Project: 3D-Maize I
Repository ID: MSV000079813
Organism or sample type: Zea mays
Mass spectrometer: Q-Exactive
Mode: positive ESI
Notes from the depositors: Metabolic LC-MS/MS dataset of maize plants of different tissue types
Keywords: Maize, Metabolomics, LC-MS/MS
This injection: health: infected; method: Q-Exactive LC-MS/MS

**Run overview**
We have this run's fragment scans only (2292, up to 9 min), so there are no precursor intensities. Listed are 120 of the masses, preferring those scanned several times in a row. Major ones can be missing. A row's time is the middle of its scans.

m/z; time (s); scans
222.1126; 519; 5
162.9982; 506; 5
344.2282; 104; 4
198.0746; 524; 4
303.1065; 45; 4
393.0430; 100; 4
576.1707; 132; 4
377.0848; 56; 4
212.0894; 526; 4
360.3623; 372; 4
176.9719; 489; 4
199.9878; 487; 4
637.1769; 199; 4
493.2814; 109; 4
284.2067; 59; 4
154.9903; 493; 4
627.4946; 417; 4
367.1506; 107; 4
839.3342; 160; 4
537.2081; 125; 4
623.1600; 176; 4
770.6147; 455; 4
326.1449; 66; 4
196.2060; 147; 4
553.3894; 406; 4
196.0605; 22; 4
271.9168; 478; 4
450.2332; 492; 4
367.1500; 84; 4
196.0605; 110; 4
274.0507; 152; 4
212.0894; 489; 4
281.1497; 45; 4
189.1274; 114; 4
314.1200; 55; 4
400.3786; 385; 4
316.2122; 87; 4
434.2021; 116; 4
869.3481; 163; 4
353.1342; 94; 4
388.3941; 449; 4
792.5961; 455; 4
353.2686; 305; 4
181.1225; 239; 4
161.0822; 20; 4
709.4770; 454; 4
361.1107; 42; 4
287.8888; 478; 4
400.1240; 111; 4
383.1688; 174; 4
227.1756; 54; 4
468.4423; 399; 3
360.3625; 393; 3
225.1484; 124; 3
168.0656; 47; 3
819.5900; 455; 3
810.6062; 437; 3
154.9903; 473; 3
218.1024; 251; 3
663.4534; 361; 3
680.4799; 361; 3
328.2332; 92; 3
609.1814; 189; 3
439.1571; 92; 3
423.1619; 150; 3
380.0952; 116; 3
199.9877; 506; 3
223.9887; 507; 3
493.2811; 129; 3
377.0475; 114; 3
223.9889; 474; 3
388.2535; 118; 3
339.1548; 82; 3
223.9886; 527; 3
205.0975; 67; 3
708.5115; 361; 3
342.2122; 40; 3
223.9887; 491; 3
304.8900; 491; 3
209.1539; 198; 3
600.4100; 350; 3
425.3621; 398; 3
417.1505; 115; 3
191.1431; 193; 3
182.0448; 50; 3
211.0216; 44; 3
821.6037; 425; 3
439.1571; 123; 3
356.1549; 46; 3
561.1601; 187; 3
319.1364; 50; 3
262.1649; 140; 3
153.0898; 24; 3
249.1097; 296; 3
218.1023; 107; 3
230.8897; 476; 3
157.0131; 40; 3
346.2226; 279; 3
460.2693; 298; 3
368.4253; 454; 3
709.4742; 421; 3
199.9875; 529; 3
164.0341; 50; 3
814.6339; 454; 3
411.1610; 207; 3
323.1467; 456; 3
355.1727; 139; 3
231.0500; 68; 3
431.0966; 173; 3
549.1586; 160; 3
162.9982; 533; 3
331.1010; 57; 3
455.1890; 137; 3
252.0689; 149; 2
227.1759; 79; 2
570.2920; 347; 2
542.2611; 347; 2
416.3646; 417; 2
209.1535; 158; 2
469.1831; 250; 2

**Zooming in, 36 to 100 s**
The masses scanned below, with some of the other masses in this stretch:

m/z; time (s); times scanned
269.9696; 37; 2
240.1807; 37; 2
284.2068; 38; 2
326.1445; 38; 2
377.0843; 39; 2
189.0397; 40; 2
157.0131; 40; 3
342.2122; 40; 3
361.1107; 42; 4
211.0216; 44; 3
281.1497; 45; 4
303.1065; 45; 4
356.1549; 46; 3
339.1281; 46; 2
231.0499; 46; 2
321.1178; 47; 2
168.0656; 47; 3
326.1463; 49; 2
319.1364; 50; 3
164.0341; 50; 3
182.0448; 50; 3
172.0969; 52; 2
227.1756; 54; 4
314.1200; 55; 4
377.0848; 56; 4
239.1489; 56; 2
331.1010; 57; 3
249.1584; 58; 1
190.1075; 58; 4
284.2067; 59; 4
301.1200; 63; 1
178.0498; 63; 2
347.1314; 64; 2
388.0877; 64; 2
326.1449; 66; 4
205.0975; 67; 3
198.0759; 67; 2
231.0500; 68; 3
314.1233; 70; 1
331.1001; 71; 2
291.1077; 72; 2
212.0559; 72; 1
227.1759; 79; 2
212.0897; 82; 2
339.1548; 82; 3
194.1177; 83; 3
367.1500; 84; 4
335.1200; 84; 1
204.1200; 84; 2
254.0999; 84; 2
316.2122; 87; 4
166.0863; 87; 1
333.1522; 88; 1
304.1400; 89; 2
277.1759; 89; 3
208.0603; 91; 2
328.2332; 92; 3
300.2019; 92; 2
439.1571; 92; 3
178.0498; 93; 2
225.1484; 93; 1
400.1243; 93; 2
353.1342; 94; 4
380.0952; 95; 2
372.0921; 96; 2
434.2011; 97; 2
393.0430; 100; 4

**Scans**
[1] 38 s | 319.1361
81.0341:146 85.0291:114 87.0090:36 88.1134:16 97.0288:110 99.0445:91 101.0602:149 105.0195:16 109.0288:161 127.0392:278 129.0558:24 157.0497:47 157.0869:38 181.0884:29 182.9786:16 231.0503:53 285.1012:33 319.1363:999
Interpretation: By mass alone: 157.0869 C8H13O3+, 127.0392 C6H7O3+, 109.0288 C6H5O2+, 101.0602 C5H9O2+, 99.0445 C5H7O2+, 97.0288 C5H5O2+, 85.0291 C4H5O2+, 81.0341 C5H5O+. Candidate ion formulas, none certain: C12H24NaO8+, score 0.23.

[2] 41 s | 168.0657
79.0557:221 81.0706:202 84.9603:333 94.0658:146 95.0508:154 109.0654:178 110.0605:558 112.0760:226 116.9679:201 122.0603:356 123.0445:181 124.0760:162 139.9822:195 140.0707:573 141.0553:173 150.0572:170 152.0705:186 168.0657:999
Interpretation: The ion is C8H10NO3+. Estimated probability 0.99.
Peak formulas, by exact mass: 81.0706: C6H9+ (C2HNO3 lost); 94.0658: C6H8N+ (C2H2O3 lost); 109.0654: C7H9O+ (CHNO2 lost); 110.0605: C6H8NO+ (C2H2O2 lost); 112.0760: C6H10NO+ (C2O2 lost); 122.0603: C7H8NO+ (CH2O2 lost); 123.0445: C7H7O2+ (CH3NO lost); 124.0760: C7H10NO+ (CO2 lost); 140.0707: C7H10NO2+ (CO lost); 141.0553: C7H9O3+ (HCN lost); 168.0657: precursor

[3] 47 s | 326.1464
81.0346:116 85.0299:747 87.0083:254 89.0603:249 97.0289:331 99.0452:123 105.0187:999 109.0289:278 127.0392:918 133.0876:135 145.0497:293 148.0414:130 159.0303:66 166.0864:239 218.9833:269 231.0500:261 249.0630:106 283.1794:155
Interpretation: The ion is C12H24NO9+. Estimated probability 0.93.
Peak formulas, by exact mass: 81.0346: C5H5O+; 87.0083: C3H3O3+; 89.0603: C4H9O2+; 97.0289: C5H5O2+; 105.0187: C3H5O4+; 109.0289: C6H5O2+; 127.0392: C6H7O3+; 145.0497: C6H9O4+; 166.0864: C9H12NO2+; 231.0500: C9H11O7+

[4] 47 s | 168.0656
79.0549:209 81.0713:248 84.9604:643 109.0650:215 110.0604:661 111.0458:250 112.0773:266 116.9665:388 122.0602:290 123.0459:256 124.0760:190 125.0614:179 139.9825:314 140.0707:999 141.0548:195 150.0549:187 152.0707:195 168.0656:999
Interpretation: The ion is C8H10NO3+.

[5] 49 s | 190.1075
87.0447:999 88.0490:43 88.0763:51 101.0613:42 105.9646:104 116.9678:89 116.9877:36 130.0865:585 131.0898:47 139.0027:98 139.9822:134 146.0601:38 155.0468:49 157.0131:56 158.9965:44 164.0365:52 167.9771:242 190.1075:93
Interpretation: The ion is C8H16NO4+. Estimated probability 1.00. Class: Carboxylic acids and derivatives.
Peak formulas, by exact mass: 87.0447: C4H7O2+; 88.0763: C4H10NO+; 130.0865: C6H12NO2+ (C2H4O2 lost); 190.1075: precursor

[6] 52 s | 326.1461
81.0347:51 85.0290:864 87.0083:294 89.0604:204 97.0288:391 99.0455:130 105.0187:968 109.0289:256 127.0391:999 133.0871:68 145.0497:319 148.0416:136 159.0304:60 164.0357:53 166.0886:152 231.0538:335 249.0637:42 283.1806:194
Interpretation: C12H24NO9+; most likely C12H20O9 as [M+NH4]+. No structure assigned. Estimated probability 0.98. Class: Organooxygen compounds.
Candidates for C12H20O9 [M+NH4]+, with the chance of each: CC(C)OC1OC(COC(=O)CC(=O)O)C(O)C(O)C1O (in silico): 0.15; CCCOC1OC(COC(=O)CC(=O)O)C(O)C(O)C1O (in silico): 0.07; none of these: 0.78
Peak formulas, by exact mass: 85.0290: C4H5O2+; 87.0083: C3H3O3+; 89.0604: C4H9O2+; 97.0288: C5H5O2+; 105.0187: C3H5O4+; 109.0289: C6H5O2+; 127.0391: C6H7O3+; 133.0871: C6H13O3+; 145.0497: C6H9O4+

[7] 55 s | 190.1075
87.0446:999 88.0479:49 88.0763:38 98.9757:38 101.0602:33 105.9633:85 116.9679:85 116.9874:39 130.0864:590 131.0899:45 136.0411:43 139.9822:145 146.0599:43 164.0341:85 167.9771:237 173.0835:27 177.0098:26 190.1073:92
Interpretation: The ion is C8H16NO4+. Estimated probability 1.00. Class: Carboxylic acids and derivatives.
Peak formulas, by exact mass: 87.0446: C4H7O2+; 130.0864: C6H12NO2+ (C2H4O2 lost); 190.1073: precursor

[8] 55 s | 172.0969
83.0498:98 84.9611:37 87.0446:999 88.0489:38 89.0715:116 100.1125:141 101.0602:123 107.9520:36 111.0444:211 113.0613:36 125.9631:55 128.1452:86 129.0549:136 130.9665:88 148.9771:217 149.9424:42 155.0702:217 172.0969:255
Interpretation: The ion is C8H14NO3+. Estimated probability 0.99.
Peak formulas, by exact mass: 83.0498: C5H7O+ (C3H7NO2 lost); 87.0446: C4H7O2+ (C4H7NO lost); 100.1125: C6H14N+ (C2O3 lost); 101.0602: C5H9O2+ (C3H5NO lost); 111.0444: C6H7O2+ (C2H7NO lost); 129.0549: C6H9O3+ (C2H5N lost); 155.0702: C8H11O3+ (NH3 lost); 172.0969: precursor

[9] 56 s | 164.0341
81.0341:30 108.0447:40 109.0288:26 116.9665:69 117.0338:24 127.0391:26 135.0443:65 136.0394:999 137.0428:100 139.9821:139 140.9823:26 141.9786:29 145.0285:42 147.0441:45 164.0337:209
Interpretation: The ion is C8H6NO3+. Estimated probability 0.99.
Candidates for C8H5NO3 [M+H]+, with the chance of each: 6-hydroxy-1,3-benzoxazole-2-carbaldehyde, O=Cc1nc2ccc(O)cc2o1: 0.24; 5-hydroxy-1,3-benzoxazole-2-carbaldehyde, O=Cc1nc2cc(O)ccc2o1: 0.12; none of these: 0.64
Peak formulas, by exact mass: 136.0394: C7H6NO2+ (CO lost); 164.0337: precursor

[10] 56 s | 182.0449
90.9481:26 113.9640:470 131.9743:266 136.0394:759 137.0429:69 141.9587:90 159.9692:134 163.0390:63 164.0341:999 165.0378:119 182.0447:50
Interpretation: Likely DIBOA, O=C1C(O)Oc2ccccc2N1O (C8H7NO4, [M+H]+). Estimated probability 0.76.
Candidates for C8H7NO4 [M+H]+, with the chance of each: DIBOA, O=C1C(O)Oc2ccccc2N1O: 0.76; O=C1Nc2ccc(O)cc2OC1O: 0.04; none of these: 0.20
Peak formulas, by exact mass: 136.0394: C7H6NO2+ (CH2O2 lost); 164.0341: C8H6NO3+ (H2O lost); 182.0447: precursor

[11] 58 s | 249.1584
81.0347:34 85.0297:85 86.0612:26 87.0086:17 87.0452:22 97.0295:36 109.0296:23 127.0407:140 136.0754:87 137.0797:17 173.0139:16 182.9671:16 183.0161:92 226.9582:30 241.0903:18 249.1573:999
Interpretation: Tentative composition C12H22N2NaO2+. A better scan would help confirm this.

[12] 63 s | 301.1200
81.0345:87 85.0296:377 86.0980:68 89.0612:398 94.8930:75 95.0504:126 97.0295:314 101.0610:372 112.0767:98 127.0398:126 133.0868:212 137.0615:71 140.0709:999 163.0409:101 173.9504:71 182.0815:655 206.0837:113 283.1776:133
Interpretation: By mass alone: 140.0709 C7H10NO2+, 133.0868 C6H13O3+, 127.0398 C6H7O3+, 112.0767 C6H10NO+. Commonly read as 133.0868 (polyethylene glycol unit), though other structures fit.

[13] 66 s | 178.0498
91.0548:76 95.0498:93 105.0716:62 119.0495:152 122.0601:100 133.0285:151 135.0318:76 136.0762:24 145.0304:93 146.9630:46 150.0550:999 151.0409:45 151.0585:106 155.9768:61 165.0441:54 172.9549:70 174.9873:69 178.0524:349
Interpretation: The ion is C9H8NO3+. Estimated probability 0.96.
Candidates, with the chance of each: 5-Methoxyisatin, COc1ccc2c(c1)C(=O)C(=O)N2 as [M+H]+: 0.10; 2-Hydroxy-7-methoxy-2H-1,4-benzoxazin-3(4H)-one, COc1ccc2c(c1)OC(O)C(=O)N2 as [M+H-H2O]+: 0.03; none of these: 0.87
Peak formulas, by exact mass: 91.0548: C7H7+ (C2HNO3 lost); 95.0498: C6H7O+ (C3HNO2 lost); 119.0495: C8H7O+ (CHNO2 lost); 122.0601: C7H8NO+ (C2O2 lost); 133.0285: C8H5O2+ (CH3NO lost); 150.0550: C8H8NO2+ (CO lost)

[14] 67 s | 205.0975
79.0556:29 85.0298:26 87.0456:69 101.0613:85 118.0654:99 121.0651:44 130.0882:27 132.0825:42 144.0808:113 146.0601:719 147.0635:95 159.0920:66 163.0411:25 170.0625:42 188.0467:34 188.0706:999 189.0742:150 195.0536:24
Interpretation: [M+H]+, C11H12N2O2, NC(Cc1c[nH]c2ccccc12)C(=O)O, Tryptophan [level 2] Alternative with the same formula: O=C(O)CNCc1c[nH]c2ccccc12.
Peak formulas, by exact mass: 118.0654: C8H8N+ (C3H5NO2 lost); 144.0808: C10H10N+ (CH3NO2 lost); 146.0601: C9H8NO+ (C2H5NO lost); 159.0920: C10H11N2+ (CH2O2 lost); 188.0706: C11H10NO2+ (NH3 lost)

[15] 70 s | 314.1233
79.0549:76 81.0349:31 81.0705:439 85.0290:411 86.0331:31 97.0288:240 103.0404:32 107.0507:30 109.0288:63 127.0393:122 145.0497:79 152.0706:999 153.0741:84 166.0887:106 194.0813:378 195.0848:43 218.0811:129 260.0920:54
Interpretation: The ion is C14H20NO7+. Estimated probability 1.00.
Peak formulas, by exact mass: 79.0549: C6H7+; 81.0705: C6H9+; 85.0290: C4H5O2+; 97.0288: C5H5O2+; 109.0288: C6H5O2+; 127.0393: C6H7O3+; 145.0497: C6H9O4+; 152.0706: C8H10NO2+; 194.0813: C10H12NO3+; 218.0811: C12H12NO3+; 260.0920: C14H14NO4+ (3 H2O lost)

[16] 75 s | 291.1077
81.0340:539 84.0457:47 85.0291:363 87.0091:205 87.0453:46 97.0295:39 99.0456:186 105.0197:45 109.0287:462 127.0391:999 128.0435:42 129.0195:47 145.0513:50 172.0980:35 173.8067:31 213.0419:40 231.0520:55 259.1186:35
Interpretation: Tentative composition C12H19O8+. This spectrum alone may not be enough to confirm it. Estimated probability 0.70.
Candidates for C12H20O9 [M+H-H2O]+, with the chance of each: CC(C)OC1OC(COC(=O)CC(=O)O)C(O)C(O)C1O (in silico): 0.11; none of these: 0.89
Peak formulas, by exact mass: 81.0340: C5H5O+; 85.0291: C4H5O2+; 109.0287: C6H5O2+; 127.0391: C6H7O3+; 129.0195: C5H5O4+

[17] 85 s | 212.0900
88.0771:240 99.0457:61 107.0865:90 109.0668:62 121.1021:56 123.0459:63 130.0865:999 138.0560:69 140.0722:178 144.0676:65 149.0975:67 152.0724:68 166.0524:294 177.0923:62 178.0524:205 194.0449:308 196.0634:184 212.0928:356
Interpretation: Tentative composition C8H15NNaO4+.

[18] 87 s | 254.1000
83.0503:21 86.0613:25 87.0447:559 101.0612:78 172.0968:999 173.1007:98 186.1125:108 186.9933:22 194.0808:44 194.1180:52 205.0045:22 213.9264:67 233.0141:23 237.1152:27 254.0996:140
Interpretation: C10H17NNaO5+; most likely C10H17NO5 as [M+Na]+. No structure assigned. Estimated probability 0.91. Class: Carboxylic acids and derivatives. This ion alone may not settle the call.
Peak formulas, by exact mass: 87.0447: C4H7O2+; 172.0968: C8H14NO3+ (C2H3NaO2 lost); 186.1125: C9H16NO3+ (CHNaO2 lost); 194.0808: C10H12NO3+; 254.0996: precursor

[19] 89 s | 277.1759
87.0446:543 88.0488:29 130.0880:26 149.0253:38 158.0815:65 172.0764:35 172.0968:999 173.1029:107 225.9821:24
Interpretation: Tentative composition C12H25N2O5+. Estimated probability 0.90.
Peak formulas, by exact mass: 87.0446: C4H7O2+; 158.0815: C7H12NO3+; 172.0968: C8H14NO3+

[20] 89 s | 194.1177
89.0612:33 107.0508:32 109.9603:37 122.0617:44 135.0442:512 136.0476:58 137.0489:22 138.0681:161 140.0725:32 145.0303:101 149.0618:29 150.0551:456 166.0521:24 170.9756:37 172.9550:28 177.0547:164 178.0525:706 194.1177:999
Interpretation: Tentative composition C11H16NO2+. Estimated probability 0.52.
Peak formulas, by exact mass: 135.0442: C8H7O2+ (C3H9N lost); 138.0681: C8H10O2+•; 150.0551: C8H8NO2+ (C3H8 lost); 194.1177: precursor

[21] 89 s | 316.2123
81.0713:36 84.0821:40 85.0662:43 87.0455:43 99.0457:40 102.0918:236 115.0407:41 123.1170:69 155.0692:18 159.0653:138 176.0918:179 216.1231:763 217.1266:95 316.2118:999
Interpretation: [M+H]+ of C16H29NO5; a weak lead is COC(=O)CCC(=O)OCCN1C(C)(C)CC(O)CC1(C)C or something close to it. A better scan would help confirm this. Estimated probability 0.52.
Candidates for C16H29NO5 [M+H]+, with the chance of each: COC(=O)CCC(=O)OCCN1C(C)(C)CC(O)CC1(C)C: 0.29; C=C(CC(=O)OC)OOCCN1C(C)(C)CC(O)CC1(C)C: 0.06; COC(=O)CCC(=O)OCCN1C(C)(C)CCC(O)C1(C)C: 0.04; COC(=O)CCC(=O)OC1CC(C)(C)N(CCO)C(C)(C)C1 (in silico): 0.03; none of these: 0.58
Peak formulas, by exact mass: 102.0918: C5H12NO+; 123.1170: C9H15+; 159.0653: C7H11O4+; 176.0918: C7H14NO4+; 216.1231: C10H18NO4+; 316.2118: precursor

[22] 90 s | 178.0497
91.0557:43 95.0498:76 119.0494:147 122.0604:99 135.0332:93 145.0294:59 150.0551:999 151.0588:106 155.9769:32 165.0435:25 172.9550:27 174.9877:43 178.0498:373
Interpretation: The ion is C9H8NO3+. A better scan would help confirm this. Estimated probability 0.94.
Candidates, with the chance of each: 5-Methoxyisatin, COc1ccc2c(c1)C(=O)C(=O)N2 as [M+H]+: 0.09; 2-Hydroxy-7-methoxy-2H-1,4-benzoxazin-3(4H)-one, COc1ccc2c(c1)OC(O)C(=O)N2 as [M+H-H2O]+: 0.03; none of these: 0.88
Peak formulas, by exact mass: 95.0498: C6H7O+ (C3HNO2 lost); 119.0494: C8H7O+ (CHNO2 lost); 122.0604: C7H8NO+ (C2O2 lost); 150.0551: C8H8NO2+ (CO lost); 178.0498: precursor

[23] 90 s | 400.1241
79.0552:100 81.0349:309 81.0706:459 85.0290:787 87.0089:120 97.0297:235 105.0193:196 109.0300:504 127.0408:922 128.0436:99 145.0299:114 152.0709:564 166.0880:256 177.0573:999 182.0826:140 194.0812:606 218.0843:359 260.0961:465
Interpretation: By mass alone: 152.0709 C8H10NO2+, 85.0290 C4H5O2+, 81.0706 C6H9+.

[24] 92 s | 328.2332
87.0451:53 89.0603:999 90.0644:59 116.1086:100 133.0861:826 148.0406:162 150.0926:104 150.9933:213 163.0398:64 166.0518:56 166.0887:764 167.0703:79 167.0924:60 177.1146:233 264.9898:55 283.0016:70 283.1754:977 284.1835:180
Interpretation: Tentative composition C14H34NO7+. Estimated probability 0.81. Class: Organooxygen compounds. A better scan would help confirm this.
Peak formulas, by exact mass: 87.0451: C4H7O2+; 89.0603: C4H9O2+; 133.0861: C6H13O3+; 167.0703: C9H11O3+; 177.1146: C11H15NO+•; 283.1754: C12H27O7+ (C2H7N lost)

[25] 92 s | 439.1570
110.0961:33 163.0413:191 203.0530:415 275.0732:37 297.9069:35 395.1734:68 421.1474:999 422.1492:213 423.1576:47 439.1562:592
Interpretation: Tentative composition C19H28NaO10+. Estimated probability 0.65.
Peak formulas, by exact mass: 203.0530: C6H12NaO6+; 421.1474: C19H26NaO9+ (H2O lost); 439.1562: precursor

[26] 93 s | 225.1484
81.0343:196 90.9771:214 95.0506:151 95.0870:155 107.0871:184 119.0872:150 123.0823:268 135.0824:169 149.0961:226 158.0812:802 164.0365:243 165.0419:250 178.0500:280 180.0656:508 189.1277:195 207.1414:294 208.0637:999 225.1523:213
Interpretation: The ion is C13H21O3+. A better scan would help confirm this. Some main peaks are unassigned, so the spectrum may be mixed.

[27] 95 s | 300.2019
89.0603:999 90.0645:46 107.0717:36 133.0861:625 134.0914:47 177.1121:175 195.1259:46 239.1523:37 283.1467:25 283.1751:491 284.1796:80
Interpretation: C12H26O7, seen as [M+NH4]+; assigned to Hexaethylene glycol, OCCOCCOCCOCCOCCOCCO. Estimated probability 0.94. Class: Organooxygen compounds.
Candidates for C12H26O7 [M+NH4]+, with the chance of each: Hexaethylene glycol, OCCOCCOCCOCCOCCOCCO: 0.94; none of these: 0.06
Peak formulas, by exact mass: 89.0603: C4H9O2+ (*CCOCCO); 133.0861: C6H13O3+ (*CCOCCOCCO); 283.1751: C12H27O7+ (NH3 lost)

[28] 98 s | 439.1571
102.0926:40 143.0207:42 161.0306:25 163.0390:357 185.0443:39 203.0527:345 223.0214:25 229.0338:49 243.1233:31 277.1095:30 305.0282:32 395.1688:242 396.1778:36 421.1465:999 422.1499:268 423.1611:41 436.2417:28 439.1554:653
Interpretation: Losses from the precursor: H2O to 421.1465, CO2 to 395.1688.

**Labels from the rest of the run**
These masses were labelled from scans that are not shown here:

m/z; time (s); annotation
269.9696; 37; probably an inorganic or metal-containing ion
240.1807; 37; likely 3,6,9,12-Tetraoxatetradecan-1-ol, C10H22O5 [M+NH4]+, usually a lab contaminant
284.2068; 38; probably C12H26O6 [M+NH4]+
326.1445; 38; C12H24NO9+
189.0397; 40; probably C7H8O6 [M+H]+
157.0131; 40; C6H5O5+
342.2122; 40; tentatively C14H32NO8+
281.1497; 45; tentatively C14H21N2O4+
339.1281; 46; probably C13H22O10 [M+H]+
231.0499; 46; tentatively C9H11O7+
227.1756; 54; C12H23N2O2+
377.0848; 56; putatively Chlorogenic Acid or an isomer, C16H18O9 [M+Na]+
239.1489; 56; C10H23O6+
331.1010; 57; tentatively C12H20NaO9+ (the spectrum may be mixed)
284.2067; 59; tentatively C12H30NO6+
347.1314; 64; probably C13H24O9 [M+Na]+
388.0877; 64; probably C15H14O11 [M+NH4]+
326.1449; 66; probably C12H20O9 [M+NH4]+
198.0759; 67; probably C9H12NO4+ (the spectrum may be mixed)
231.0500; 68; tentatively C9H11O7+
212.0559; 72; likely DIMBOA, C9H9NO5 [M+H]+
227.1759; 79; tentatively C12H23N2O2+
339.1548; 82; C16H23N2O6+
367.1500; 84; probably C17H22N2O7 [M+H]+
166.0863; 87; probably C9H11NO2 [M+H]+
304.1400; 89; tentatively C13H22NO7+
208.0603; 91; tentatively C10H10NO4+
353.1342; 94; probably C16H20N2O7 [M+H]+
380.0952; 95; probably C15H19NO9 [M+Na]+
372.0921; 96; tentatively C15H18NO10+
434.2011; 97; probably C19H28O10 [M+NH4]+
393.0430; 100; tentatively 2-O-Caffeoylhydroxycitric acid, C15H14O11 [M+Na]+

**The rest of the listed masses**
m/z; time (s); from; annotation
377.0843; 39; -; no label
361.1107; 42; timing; probably [M+Na]+ of the molecule that gives 339.1281 (C13H22O10)
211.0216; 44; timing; probably [M+Na]+ of the molecule that gives 189.0397 (C7H8O6)
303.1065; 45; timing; probably [M+H-2H2O]+ of the molecule that gives 339.1281 (C13H22O10)
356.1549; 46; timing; probably [M+NH4]+ of the molecule that gives 339.1281 (C13H22O10)
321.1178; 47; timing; probably [M+H-H2O]+ of the molecule that gives 339.1281 (C13H22O10)
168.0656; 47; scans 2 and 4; C8H10NO3+
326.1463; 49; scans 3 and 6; probably C12H20O9 [M+NH4]+
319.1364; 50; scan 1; no label
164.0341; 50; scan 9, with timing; probably [M+H-H2O]+ of the molecule that gives 182.0448 (likely DIBOA)
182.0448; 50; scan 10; likely DIBOA, C8H7NO4 [M+H]+
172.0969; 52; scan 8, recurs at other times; C8H14NO3+ (perhaps background, or a peak's tail)
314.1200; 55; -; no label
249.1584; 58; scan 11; tentatively C12H22N2NaO2+
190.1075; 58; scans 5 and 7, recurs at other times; C8H16NO4+ (perhaps background, or a peak's tail)
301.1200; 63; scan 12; no label
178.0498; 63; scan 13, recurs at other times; C9H8NO3+ (perhaps background, or a peak's tail)
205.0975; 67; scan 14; putatively Tryptophan or an isomer, C11H12N2O2 [M+H]+
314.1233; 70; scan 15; C14H20NO7+
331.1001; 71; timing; probably [M+Na]+ of the molecule that gives 326.1449 (C12H20O9)
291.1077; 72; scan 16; tentatively C12H19O8+
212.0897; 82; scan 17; tentatively C8H15NNaO4+
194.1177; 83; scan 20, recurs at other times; tentatively C11H16NO2+ (perhaps background, or a peak's tail)
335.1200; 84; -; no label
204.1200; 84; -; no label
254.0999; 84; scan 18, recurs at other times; probably C10H17NO5 [M+Na]+ (perhaps background, or a peak's tail)
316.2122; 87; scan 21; tentatively COC(=O)CCC(=O)OCCN1C(C)(C)CC(O)CC1(C)C or an isomer, C16H29NO5 [M+H]+, usually a lab contaminant
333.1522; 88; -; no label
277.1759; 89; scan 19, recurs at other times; tentatively C12H25N2O5+ (perhaps background, or a peak's tail)
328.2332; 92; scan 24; tentatively C14H34NO7+
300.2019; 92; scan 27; Hexaethylene glycol, C12H26O7 [M+NH4]+, usually a lab contaminant
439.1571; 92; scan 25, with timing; probably [M+Na]+ of the molecule that gives 434.2011 (C19H28O10)
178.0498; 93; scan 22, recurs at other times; probably C9H8NO3+ (perhaps background, or a peak's tail)
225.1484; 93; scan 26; probably C13H21O3+ (the spectrum may be mixed)
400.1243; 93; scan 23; no label

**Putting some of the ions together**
- At 40 s, 2 masses probably come from one molecule, C7H8O6: 189.0397 [M+H]+ and 211.0216 [M+Na]+.
- At 46 s, 5 masses probably come from one molecule, C13H22O10: 339.1281 [M+H]+, 361.1107 [M+Na]+, 356.1549 [M+NH4]+, 321.1178 [M+H-H2O]+ and 303.1065 [M+H-2H2O]+.
- At 50 s, 2 masses probably come from one molecule, likely DIBOA (C8H7NO4): 182.0448 [M+H]+ and 164.0341 [M+H-H2O]+.
- At 66 s, 2 masses probably come from one molecule, C12H20O9: 326.1449 [M+NH4]+ and 331.1001 [M+Na]+.
- At 97 s, 2 masses probably come from one molecule, C19H28O10: 434.2011 [M+NH4]+ and 439.1571 [M+Na]+.